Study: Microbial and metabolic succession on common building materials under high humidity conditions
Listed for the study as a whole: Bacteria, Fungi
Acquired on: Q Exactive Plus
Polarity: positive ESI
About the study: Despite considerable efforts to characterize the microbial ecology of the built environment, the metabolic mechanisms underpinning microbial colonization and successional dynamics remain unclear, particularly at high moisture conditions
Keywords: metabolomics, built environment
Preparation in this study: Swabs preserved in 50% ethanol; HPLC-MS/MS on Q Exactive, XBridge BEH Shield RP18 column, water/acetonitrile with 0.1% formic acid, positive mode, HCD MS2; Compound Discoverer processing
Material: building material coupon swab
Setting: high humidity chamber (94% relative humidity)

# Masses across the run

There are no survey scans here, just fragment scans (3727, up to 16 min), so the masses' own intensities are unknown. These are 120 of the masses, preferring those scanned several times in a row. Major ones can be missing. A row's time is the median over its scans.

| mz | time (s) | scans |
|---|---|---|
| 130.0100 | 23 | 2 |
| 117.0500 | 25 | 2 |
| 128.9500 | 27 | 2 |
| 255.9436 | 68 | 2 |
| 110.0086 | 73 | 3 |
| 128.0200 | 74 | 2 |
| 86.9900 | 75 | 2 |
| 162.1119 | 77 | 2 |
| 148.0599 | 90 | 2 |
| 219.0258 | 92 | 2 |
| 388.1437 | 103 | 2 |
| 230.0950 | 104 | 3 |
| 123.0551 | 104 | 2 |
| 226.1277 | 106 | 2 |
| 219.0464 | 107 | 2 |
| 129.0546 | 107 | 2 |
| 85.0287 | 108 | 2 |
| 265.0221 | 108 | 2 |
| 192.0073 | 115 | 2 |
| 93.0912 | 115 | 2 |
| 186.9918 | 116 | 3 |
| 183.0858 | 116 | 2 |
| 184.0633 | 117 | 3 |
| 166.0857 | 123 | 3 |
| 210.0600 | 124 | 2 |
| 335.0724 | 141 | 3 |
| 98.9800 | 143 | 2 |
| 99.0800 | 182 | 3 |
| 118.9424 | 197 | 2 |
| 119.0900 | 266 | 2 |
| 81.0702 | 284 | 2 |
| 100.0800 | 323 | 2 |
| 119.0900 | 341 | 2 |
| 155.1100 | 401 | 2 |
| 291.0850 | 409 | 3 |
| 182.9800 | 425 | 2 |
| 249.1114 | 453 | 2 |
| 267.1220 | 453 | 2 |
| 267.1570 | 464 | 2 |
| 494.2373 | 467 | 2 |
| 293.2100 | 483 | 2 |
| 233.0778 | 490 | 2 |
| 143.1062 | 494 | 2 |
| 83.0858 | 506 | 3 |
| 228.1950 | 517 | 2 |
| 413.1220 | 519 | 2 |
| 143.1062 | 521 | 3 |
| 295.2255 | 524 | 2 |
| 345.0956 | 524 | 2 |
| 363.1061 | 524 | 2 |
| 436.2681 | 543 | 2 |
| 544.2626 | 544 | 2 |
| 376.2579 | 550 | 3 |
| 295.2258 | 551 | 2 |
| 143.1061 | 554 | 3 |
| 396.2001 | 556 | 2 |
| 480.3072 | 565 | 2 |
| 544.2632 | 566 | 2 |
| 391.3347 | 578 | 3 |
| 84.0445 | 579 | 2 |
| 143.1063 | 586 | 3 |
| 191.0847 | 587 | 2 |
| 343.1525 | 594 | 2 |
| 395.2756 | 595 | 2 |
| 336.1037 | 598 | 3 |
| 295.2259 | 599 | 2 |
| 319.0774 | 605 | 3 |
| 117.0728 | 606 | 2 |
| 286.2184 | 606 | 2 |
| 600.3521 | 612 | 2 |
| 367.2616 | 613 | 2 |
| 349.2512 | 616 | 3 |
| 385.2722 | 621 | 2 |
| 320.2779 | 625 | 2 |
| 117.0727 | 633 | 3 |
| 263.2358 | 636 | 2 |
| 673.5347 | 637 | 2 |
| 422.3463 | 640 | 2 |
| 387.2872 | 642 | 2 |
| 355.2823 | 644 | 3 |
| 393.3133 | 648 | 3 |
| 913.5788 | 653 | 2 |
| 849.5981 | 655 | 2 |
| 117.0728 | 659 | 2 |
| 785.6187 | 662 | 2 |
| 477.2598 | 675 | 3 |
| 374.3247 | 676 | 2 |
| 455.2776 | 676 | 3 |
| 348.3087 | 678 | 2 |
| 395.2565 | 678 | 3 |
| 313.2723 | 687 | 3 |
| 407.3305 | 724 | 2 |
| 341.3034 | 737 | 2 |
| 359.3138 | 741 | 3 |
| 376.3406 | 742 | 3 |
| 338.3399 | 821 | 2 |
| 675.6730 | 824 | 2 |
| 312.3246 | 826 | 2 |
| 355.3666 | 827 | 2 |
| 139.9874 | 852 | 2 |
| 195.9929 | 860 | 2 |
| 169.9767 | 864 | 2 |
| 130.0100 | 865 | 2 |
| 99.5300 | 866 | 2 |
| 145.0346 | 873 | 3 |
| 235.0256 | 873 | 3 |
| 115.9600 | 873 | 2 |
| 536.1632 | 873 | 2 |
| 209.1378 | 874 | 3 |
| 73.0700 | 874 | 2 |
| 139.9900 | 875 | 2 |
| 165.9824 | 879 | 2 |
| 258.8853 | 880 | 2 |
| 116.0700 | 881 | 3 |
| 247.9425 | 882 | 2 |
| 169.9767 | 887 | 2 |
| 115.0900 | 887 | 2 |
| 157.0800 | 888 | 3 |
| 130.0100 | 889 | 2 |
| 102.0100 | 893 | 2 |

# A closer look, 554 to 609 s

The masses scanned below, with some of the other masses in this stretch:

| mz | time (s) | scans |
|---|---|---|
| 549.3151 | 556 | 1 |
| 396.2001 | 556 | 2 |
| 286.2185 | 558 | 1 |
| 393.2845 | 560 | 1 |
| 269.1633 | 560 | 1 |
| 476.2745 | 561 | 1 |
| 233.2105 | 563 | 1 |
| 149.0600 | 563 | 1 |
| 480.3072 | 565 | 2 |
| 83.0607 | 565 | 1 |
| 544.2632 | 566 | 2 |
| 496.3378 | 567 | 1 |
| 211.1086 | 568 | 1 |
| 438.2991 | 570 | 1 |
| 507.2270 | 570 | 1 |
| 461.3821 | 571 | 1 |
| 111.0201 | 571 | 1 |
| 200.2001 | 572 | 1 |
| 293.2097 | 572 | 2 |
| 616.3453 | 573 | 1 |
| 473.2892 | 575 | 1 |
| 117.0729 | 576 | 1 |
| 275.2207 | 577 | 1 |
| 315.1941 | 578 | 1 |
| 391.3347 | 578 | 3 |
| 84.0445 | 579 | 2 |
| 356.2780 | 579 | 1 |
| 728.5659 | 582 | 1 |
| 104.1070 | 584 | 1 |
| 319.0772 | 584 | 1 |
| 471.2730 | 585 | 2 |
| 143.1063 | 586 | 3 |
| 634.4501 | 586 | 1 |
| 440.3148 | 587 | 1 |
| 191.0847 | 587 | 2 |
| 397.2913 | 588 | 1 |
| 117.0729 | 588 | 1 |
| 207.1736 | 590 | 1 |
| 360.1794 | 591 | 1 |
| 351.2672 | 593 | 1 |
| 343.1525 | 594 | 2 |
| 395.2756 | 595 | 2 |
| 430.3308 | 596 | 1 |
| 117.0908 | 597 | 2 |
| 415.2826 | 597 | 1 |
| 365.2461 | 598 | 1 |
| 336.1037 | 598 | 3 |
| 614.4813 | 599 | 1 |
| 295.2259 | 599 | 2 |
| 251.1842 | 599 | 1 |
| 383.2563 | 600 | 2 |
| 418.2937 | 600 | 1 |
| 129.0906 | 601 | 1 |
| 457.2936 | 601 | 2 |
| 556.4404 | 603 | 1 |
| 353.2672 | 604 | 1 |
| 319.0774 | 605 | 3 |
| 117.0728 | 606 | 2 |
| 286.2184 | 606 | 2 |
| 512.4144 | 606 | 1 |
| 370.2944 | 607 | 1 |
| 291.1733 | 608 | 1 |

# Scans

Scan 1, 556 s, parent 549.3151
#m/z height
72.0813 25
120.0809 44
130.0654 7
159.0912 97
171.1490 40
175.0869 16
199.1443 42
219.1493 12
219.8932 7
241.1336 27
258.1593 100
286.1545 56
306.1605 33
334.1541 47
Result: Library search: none. Formula: undetermined. Low-mass fragments fit 159.0912 C10H11N2+, 130.0654 C9H8N+, 120.0809 C8H10N+, 72.0813 C4H10N+.

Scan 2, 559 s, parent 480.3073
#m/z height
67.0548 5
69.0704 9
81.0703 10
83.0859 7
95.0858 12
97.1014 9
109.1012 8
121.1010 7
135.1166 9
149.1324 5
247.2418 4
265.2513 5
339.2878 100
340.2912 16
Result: lysophosphatidylethanolamine; LPE 18:1; C23H46NO7P; [M+H]+. The chain is known only by its carbons and double bonds.
Fragment ions:
  339.2878 C21H39O3+
  265.2513 C18H33O+
  149.1324 C11H17+
  135.1166 C10H15+
  121.1010 C9H13+
  109.1012 C8H13+
  97.1014 C7H13+
  95.0858 C7H11+
  83.0859 C6H11+
  81.0703 C6H9+
  69.0704 C5H9+
  67.0548 C5H7+

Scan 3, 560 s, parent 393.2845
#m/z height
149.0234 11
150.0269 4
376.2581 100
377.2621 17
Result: Best ion formula, uncertain: C21H37N4O3+. (p = 0.64).
Fragment ions:
  376.2581 C21H34N3O3+
  149.0234 C8H5O3+
Possible structures for C21H33N3O3 [M+NH4]+ (probability):
  0.25 CC(C)(C)C(=O)Nc1cc(NC(=O)C(C)(C)C)cc(NC(=O)C(C)(C)C)c1
  0.75 something else

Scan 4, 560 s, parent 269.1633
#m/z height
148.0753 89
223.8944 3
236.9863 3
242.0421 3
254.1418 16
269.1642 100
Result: Best structure, with high confidence: Michler`s ketone, CN(C)c1ccc(C(=O)c2ccc(N(C)C)cc2)cc1 (C17H20N2O, [M+H]+). (p = 0.90). Likely class: Benzene and substituted derivatives.
Fragment ions:
  269.1642 precursor
  254.1418 C16H18N2O+•
  148.0753 C9H10NO+ (piece *C(=O)c1ccc(N(C)C)cc1)
Possible structures for C17H20N2O [M+H]+ (probability):
  0.90 Michler`s ketone, CN(C)c1ccc(C(=O)c2ccc(N(C)C)cc2)cc1
  0.04 1,3-diethyldiphenylurea, CCN(C(=O)N(CC)c1ccccc1)c1ccccc1
  0.06 something else

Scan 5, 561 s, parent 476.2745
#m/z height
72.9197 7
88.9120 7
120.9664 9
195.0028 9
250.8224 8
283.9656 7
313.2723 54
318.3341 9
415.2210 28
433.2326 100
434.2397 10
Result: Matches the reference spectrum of LPE 16:0: C21H44NO7P, ion [M+Na]+. Belongs to lysophosphatidylethanolamine.
Fragment ions:
  433.2326 C19H39NaO7P+
  415.2210 C19H37NaO6P+
  313.2723 C19H37O3+
  195.0028 C3H9NaO6P+

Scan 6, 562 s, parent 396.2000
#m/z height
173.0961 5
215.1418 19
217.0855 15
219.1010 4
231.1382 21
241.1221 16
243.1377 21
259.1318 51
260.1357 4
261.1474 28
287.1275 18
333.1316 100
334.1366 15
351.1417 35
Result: Ion C20H30NO7+, likely [M+NH4]+ of C20H26O7; structure open. (p = 0.98).
Fragment ions:
  351.1417 C18H23O7+
  333.1316 C18H21O6+
  287.1275 C17H19O4+
  261.1474 C16H21O3+
  259.1318 C16H19O3+
  243.1377 C16H19O2+
  231.1382 C15H19O2+
  217.0855 C13H13O3+
  215.1418 C15H19O+
  173.0961 C12H13O+

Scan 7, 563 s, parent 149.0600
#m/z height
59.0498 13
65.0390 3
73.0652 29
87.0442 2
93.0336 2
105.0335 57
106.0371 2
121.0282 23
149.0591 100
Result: Ion formula C9H9O2+; adduct and structure open. (p = 0.98).
Fragment ions:
  149.0591 precursor
  121.0282 C7H5O2+
  105.0335 C7H5O+
  93.0336 C6H5O+
  65.0390 C5H5+
Possible structures (probability):
  0.22 2-Hydroxyethyl benzoate, O=C(OCCO)c1ccccc1 as [M+H-H2O]+
  0.05 Vinyl benzoate, C=COC(=O)c1ccccc1 as [M+H]+
  0.04 Cinnamic acid, O=C(O)C=Cc1ccccc1 as [M+H]+
  0.69 something else

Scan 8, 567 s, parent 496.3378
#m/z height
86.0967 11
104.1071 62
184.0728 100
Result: [M+H]+ of LPC 16:0, C24H50NO7P (rule-based lipid annotation). The spectrum gives chain length, not branching or attachment site.
Fragment ions:
  184.0728 C5H15NO4P+
  104.1071 C5H14NO+
  86.0967 C5H12N+

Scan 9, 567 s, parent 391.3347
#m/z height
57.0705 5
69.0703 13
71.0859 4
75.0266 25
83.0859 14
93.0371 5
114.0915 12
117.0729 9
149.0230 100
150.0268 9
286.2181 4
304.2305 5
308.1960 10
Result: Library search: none. Formula: undetermined. Low-mass fragments fit 114.0915 C6H12NO+, 83.0859 C6H11+, 69.0703 C5H9+.

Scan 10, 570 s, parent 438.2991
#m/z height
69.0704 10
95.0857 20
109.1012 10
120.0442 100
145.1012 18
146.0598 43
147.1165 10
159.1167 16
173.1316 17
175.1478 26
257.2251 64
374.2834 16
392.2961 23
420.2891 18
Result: Ion C28H40NO3+, likely [M+H]+ of C28H39NO3; structure open. (p = 0.84).
Fragment ions:
  420.2891 C28H38NO2+
  392.2961 C27H38NO+
  374.2834 C27H36N+
  257.2251 C19H29+
  175.1478 C13H19+
  173.1316 C13H17+
  159.1167 C12H15+
  147.1165 C11H15+
  146.0598 C9H8NO+
  145.1012 C11H13+
  120.0442 C7H6NO+
  109.1012 C8H13+
  95.0857 C7H11+
  69.0704 C5H9+

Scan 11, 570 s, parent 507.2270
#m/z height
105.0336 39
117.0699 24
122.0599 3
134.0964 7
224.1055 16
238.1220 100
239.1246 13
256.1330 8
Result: [M+H]+ of Asperphenamate (C32H30N2O4); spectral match. O=C(NC(COC(=O)C(Cc1ccccc1)NC(=O)c1ccccc1)Cc1ccccc1)c1ccccc1. Compound class: Organic acids and derivatives > Carboxylic acids and derivatives.
Fragment ions:
  256.1330 C16H18NO2+
  238.1220 C16H16NO+ (piece *CC(Cc1ccccc1)NC(=O)c1ccccc1)
  224.1055 C15H14NO+ (piece *C(Cc1ccccc1)NC(=O)c1ccccc1)
  134.0964 C9H12N+
  122.0599 C7H8NO+ (piece *NC(=O)c1ccccc1)
  117.0699 C9H9+
  105.0336 C7H5O+ benzoyl

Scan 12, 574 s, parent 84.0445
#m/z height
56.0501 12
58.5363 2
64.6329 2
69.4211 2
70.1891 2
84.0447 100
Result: Ion C4H6NO+, likely [M+H]+ of C4H5NO; structure open. A better scan would help confirm this. (p = 0.75).
Fragment ions:
  84.0447 precursor
  56.0501 C3H6N+

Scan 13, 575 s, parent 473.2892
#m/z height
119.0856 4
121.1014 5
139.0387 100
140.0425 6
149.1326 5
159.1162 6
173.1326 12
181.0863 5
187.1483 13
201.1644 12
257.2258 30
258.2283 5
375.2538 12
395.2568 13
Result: Ion C28H41O6+, likely [M+H]+ of C28H40O6; structure open. (p = 0.88).
Fragment ions:
  395.2568 C26H35O3+
  375.2538 C23H35O4+
  257.2258 C19H29+
  201.1644 C15H21+
  187.1483 C14H19+
  181.0863 C10H13O3+
  173.1326 C13H17+
  159.1162 C12H15+
  149.1326 C11H17+
  139.0387 C7H7O3+
  121.1014 C9H13+
  119.0856 C9H11+

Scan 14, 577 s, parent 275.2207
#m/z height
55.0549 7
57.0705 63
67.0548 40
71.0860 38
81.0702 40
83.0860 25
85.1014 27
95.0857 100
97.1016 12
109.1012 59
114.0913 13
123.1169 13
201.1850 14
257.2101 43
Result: [M+H]+ of MG 12:0, C15H30O4. (p = 0.93).
Fragment ions:
  257.2101 C15H29O3+
  201.1850 C12H25O2+
  123.1169 C9H15+
  109.1012 C8H13+
  97.1016 C7H13+
  95.0857 C7H11+
  85.1014 C6H13+
  83.0860 C6H11+
  81.0702 C6H9+
  71.0860 C5H11+
  67.0548 C5H7+
  57.0705 C4H9+
  55.0549 C4H7+

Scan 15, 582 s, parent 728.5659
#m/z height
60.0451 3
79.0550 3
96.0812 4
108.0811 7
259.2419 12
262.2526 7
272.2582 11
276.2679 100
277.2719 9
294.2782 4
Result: [M+H]+ of HexCer 35:2;O3, C41H77NO9. (p = 0.91).
Fragment ions:
  294.2782 C19H36NO+
  276.2679 C19H34N+
  272.2582 C16H34NO2+
  262.2526 C18H32N+
  259.2419 C19H31+
  108.0811 C7H10N+
  96.0812 C6H10N+

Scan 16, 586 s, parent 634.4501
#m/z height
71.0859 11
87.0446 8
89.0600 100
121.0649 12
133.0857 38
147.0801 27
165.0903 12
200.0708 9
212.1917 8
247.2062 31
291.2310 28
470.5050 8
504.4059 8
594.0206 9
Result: Level 3: C33H60O10 | [M+NH4]+ | Nonoxynol-9 or isomer | CCCCCCCCCc1ccc(OCCOCCOCCOCCOCCOCCOCCOCCOCCO)cc1. Compound class: Phenol ethers.
Fragment ions:
  291.2310 C19H31O2+
  247.2062 C17H27O+
  165.0903 C10H13O2+
  147.0801 C10H11O+
  133.0857 C6H13O3+
  121.0649 C8H9O+
  89.0600 C4H9O2+
  87.0446 C4H7O2+
  71.0859 C5H11+

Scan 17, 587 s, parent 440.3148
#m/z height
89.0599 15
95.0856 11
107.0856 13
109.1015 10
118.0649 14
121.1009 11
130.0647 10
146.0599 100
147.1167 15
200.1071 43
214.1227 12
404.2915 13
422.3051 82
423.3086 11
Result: Ion formula C28H42NO3+; adduct and structure open. (p = 1.00).
Fragment ions:
  422.3051 C28H40NO2+
  214.1227 C14H16NO+
  200.1071 C13H14NO+
  147.1167 C11H15+
  146.0599 C9H8NO+
  130.0647 C9H8N+
  121.1009 C9H13+
  118.0649 C8H8N+
  109.1015 C8H13+
  107.0856 C8H11+
  95.0856 C7H11+

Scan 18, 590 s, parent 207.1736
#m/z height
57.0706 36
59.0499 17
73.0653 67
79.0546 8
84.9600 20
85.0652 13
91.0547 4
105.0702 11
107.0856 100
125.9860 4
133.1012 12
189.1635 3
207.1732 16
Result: Ion formula C14H23O+; adduct and structure open. (p = 1.00).
Fragment ions:
  207.1732 precursor
  133.1012 C10H13+
  107.0856 C8H11+
  105.0702 C8H9+
  85.0652 C5H9O+
  79.0546 C6H7+
  73.0653 C4H9O+
  59.0499 C3H7O+
  57.0706 C4H9+

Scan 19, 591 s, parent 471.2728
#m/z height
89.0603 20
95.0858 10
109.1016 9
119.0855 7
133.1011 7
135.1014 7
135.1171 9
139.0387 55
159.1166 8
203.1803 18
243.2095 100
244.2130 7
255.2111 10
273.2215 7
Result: Best ion formula, uncertain: C28H39O6+. (p = 0.88).
Fragment ions:
  273.2215 C19H29O+
  255.2111 C19H27+
  243.2095 C18H27+
  203.1803 C15H23+
  159.1166 C12H15+
  139.0387 C7H7O3+
  135.1171 C10H15+
  135.1014 C6H15O3+
  133.1011 C10H13+
  119.0855 C9H11+
  109.1016 C8H13+
  95.0858 C7H11+

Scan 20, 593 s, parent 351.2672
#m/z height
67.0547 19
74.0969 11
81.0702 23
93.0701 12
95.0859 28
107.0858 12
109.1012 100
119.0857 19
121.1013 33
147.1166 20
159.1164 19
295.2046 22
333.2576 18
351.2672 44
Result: Ion formula C25H35O+; adduct and structure open. (p = 1.00). Likely class: Prenol lipids.
Fragment ions:
  351.2672 precursor
  333.2576 C25H33+
  295.2046 C21H27O+
  159.1164 C12H15+
  147.1166 C11H15+
  121.1013 C9H13+
  119.0857 C9H11+
  109.1012 C8H13+
  107.0858 C8H11+
  95.0859 C7H11+
  93.0701 C7H9+
  81.0702 C6H9+
  67.0547 C5H7+

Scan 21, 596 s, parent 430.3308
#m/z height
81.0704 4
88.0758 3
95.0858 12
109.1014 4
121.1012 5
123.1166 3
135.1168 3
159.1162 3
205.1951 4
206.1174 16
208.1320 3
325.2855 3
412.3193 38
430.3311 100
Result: Ion formula C27H44NO3+; adduct and structure open. (p = 1.00).
Fragment ions:
  430.3311 precursor
  412.3193 C27H42NO2+
  208.1320 C12H18NO2+
  206.1174 C12H16NO2+
  205.1951 C15H25+
  159.1162 C12H15+
  135.1168 C10H15+
  123.1166 C9H15+
  121.1012 C9H13+
  109.1014 C8H13+
  95.0858 C7H11+
  88.0758 C4H10NO+
  81.0704 C6H9+

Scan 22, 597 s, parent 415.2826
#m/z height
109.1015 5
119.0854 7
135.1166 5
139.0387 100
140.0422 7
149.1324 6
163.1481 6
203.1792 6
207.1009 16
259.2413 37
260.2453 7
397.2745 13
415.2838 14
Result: Ion formula C26H39O4+; adduct and structure open. (p = 1.00).
Fragment ions:
  415.2838 precursor
  397.2745 C26H37O3+
  259.2413 C19H31+
  207.1009 C12H15O3+
  203.1792 C15H23+
  163.1481 C12H19+
  149.1324 C11H17+
  139.0387 C7H7O3+
  135.1166 C10H15+
  119.0854 C9H11+
  109.1015 C8H13+

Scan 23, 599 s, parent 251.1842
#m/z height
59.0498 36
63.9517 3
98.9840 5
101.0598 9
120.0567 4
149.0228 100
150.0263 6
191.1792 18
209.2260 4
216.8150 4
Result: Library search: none. Formula: undetermined. Low-mass fragments fit 59.0498 C3H7O+.

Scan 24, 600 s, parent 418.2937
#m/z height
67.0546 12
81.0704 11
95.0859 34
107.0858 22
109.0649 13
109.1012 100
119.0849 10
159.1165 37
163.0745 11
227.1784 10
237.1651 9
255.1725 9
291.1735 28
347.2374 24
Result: Ion C25H40NO4+, likely [M+NH4]+ of C25H36O4; structure open. (p = 0.94).
Fragment ions:
  347.2374 C25H31O+
  227.1784 C17H23+
  163.0745 C10H11O2+
  159.1165 C12H15+
  119.0849 C9H11+
  109.1012 C8H13+
  109.0649 C7H9O+
  107.0858 C8H11+
  95.0859 C7H11+
  81.0704 C6H9+
  67.0546 C5H7+
Possible structures for C25H36O4 [M+NH4]+ (probability):
  0.11 Ophiobolin A, CC(C)=CC1CC(C)C2(CCC3(C)CC4C(C(=O)CC4(C)O)C(C=O)=CCC32)O1
  0.89 something else

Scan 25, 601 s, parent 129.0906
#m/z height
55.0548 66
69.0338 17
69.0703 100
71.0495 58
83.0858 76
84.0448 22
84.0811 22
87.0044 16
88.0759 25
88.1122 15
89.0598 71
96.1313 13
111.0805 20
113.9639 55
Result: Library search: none. Formula: undetermined. Mass differences fit H2O to 111.0805, CH2O2 to 83.0858, C2H4O2 to 69.0703. Low-mass fragments fit 111.0805 C7H11O+, 89.0598 C4H9O2+, 88.0759 C4H10NO+, 84.0811 C5H10N+, 84.0448 C4H6NO+, 83.0858 C6H11+, 71.0495 C4H7O+, 69.0703 C5H9+, 69.0338 C4H5O+, 55.0548 C4H7+.

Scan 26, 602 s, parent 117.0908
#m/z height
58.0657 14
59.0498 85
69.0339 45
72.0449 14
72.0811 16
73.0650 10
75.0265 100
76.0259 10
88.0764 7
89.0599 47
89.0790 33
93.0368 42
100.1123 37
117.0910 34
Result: Best ion formula, uncertain: C6H13O2+. May be an in-source fragment. Much of the strong signal is not assigned to this ion.

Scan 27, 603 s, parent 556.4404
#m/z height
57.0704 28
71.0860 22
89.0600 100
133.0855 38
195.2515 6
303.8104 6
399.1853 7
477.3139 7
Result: [M+NH4]+ of C28H58O9; a weak lead is Octaethylene glycol monododecyl ether, CCCCCCCCCCCCOCCOCCOCCOCCOCCOCCOCCOCCO or something close to it. (p = 0.68). Likely class: Organooxygen compounds.
Fragment ions:
  133.0855 C6H13O3+
  89.0600 C4H9O2+
  71.0860 C5H11+
  57.0704 C4H9+

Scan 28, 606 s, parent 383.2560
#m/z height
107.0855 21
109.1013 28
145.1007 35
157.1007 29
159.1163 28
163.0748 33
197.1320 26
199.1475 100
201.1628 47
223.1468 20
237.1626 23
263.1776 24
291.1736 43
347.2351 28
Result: Ion formula C25H35O3+; adduct and structure open. (p = 1.00).
Fragment ions:
  347.2351 C25H31O+
  237.1626 C18H21+
  223.1468 C17H19+
  201.1628 C15H21+
  199.1475 C15H19+
  197.1320 C15H17+
  163.0748 C10H11O2+
  159.1163 C12H15+
  157.1007 C12H13+
  145.1007 C11H13+
  109.1013 C8H13+
  107.0855 C8H11+

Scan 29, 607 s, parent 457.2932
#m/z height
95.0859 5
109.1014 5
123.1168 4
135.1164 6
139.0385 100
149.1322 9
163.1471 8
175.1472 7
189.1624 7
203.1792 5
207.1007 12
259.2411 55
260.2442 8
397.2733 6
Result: Ion C28H41O5+, likely [M+H]+ of C28H40O5; structure open. (p = 0.88). Likely class: Naphthopyrans.
Fragment ions:
  397.2733 C26H37O3+
  259.2411 C19H31+
  207.1007 C12H15O3+
  203.1792 C15H23+
  175.1472 C13H19+
  163.1471 C12H19+
  149.1322 C11H17+
  139.0385 C7H7O3+
  135.1164 C10H15+
  123.1168 C9H15+
  109.1014 C8H13+
  95.0859 C7H11+

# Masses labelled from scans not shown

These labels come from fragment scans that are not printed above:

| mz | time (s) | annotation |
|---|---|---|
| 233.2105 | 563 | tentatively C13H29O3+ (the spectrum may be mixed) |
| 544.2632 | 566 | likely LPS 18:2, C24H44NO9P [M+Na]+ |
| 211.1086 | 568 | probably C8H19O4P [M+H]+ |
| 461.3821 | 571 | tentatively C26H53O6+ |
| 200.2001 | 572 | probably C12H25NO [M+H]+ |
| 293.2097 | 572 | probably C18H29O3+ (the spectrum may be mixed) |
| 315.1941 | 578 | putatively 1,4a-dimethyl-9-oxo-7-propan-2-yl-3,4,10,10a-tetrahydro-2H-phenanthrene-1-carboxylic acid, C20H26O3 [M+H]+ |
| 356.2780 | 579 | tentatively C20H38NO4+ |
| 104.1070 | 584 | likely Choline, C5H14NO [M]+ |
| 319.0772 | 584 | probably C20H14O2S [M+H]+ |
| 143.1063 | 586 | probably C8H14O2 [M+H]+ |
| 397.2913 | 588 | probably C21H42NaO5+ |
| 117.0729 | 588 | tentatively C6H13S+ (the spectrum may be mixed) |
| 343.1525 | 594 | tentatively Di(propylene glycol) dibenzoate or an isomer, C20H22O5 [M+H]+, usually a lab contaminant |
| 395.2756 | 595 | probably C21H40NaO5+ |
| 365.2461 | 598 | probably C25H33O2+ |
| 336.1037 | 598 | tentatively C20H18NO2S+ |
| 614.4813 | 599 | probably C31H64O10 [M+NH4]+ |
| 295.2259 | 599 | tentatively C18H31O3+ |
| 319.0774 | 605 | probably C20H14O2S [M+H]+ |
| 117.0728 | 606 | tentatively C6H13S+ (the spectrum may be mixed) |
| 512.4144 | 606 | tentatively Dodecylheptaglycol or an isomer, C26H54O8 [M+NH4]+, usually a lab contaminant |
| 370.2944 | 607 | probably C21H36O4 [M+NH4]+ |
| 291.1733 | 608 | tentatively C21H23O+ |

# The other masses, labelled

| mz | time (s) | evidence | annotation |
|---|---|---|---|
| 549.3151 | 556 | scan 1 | unassigned |
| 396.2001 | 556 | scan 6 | probably C20H26O7 [M+NH4]+ |
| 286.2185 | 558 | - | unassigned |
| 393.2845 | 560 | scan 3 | tentatively C21H37N4O3+ |
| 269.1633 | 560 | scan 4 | Michler`s ketone, C17H20N2O [M+H]+, usually a lab contaminant |
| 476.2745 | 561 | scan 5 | putatively LPE 16:0, C21H44NO7P [M+Na]+ |
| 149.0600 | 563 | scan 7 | C9H9O2+ |
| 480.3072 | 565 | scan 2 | LPE 18:1, C23H46NO7P [M+H]+ |
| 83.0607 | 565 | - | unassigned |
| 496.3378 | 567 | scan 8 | LPC 16:0, C24H50NO7P [M+H]+ |
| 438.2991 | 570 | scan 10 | probably C28H39NO3 [M+H]+ |
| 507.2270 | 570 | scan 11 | putatively Asperphenamate, C32H30N2O4 [M+H]+ |
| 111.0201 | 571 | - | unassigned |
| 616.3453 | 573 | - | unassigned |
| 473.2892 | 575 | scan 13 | probably C28H40O6 [M+H]+ |
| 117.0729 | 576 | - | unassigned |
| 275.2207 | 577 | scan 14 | MG 12:0, C15H30O4 [M+H]+ |
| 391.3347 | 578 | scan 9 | unassigned |
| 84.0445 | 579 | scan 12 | probably C4H5NO [M+H]+ |
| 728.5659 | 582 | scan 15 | HexCer 35:2;O3, C41H77NO9 [M+H]+ |
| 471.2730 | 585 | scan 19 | tentatively C28H39O6+ |
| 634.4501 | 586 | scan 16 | tentatively Nonoxynol-9 or an isomer, C33H60O10 [M+NH4]+, usually a lab contaminant |
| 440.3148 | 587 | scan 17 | C28H42NO3+ |
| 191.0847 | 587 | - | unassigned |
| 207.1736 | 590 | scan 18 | C14H23O+ |
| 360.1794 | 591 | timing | probably [M+NH4]+ of the molecule that gives 343.1525 (tentatively Di(propylene glycol) dibenzoate or an isomer), usually a lab contaminant |
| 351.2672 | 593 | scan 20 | C25H35O+ |
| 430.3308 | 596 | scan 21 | C27H44NO3+ |
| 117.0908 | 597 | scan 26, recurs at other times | tentatively C6H13O2+ (the spectrum may be mixed) (perhaps background, or a peak's tail) |
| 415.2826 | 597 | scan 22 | C26H39O4+ |
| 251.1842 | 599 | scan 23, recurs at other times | unassigned (perhaps background, or a peak's tail) |
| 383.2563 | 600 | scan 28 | C25H35O3+ |
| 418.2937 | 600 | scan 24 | probably C25H36O4 [M+NH4]+ |
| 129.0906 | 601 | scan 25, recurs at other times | unassigned (perhaps background, or a peak's tail) |
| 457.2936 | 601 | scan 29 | probably C28H40O5 [M+H]+ |
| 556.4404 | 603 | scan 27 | tentatively Octaethylene glycol monododecyl ether or an isomer, C28H58O9 [M+NH4]+, usually a lab contaminant |
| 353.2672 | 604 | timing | probably [M+H]+ of the molecule that gives 370.2944 (C21H36O4) |
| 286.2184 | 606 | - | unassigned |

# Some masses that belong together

- At 594 s, 2 masses probably come from one molecule, tentatively Di(propylene glycol) dibenzoate or an isomer (C20H22O5), usually a lab contaminant: 343.1525 [M+H]+ and 360.1794 [M+NH4]+.
- At 607 s, 2 masses probably come from one molecule, C21H36O4: 370.2944 [M+NH4]+ and 353.2672 [M+H]+.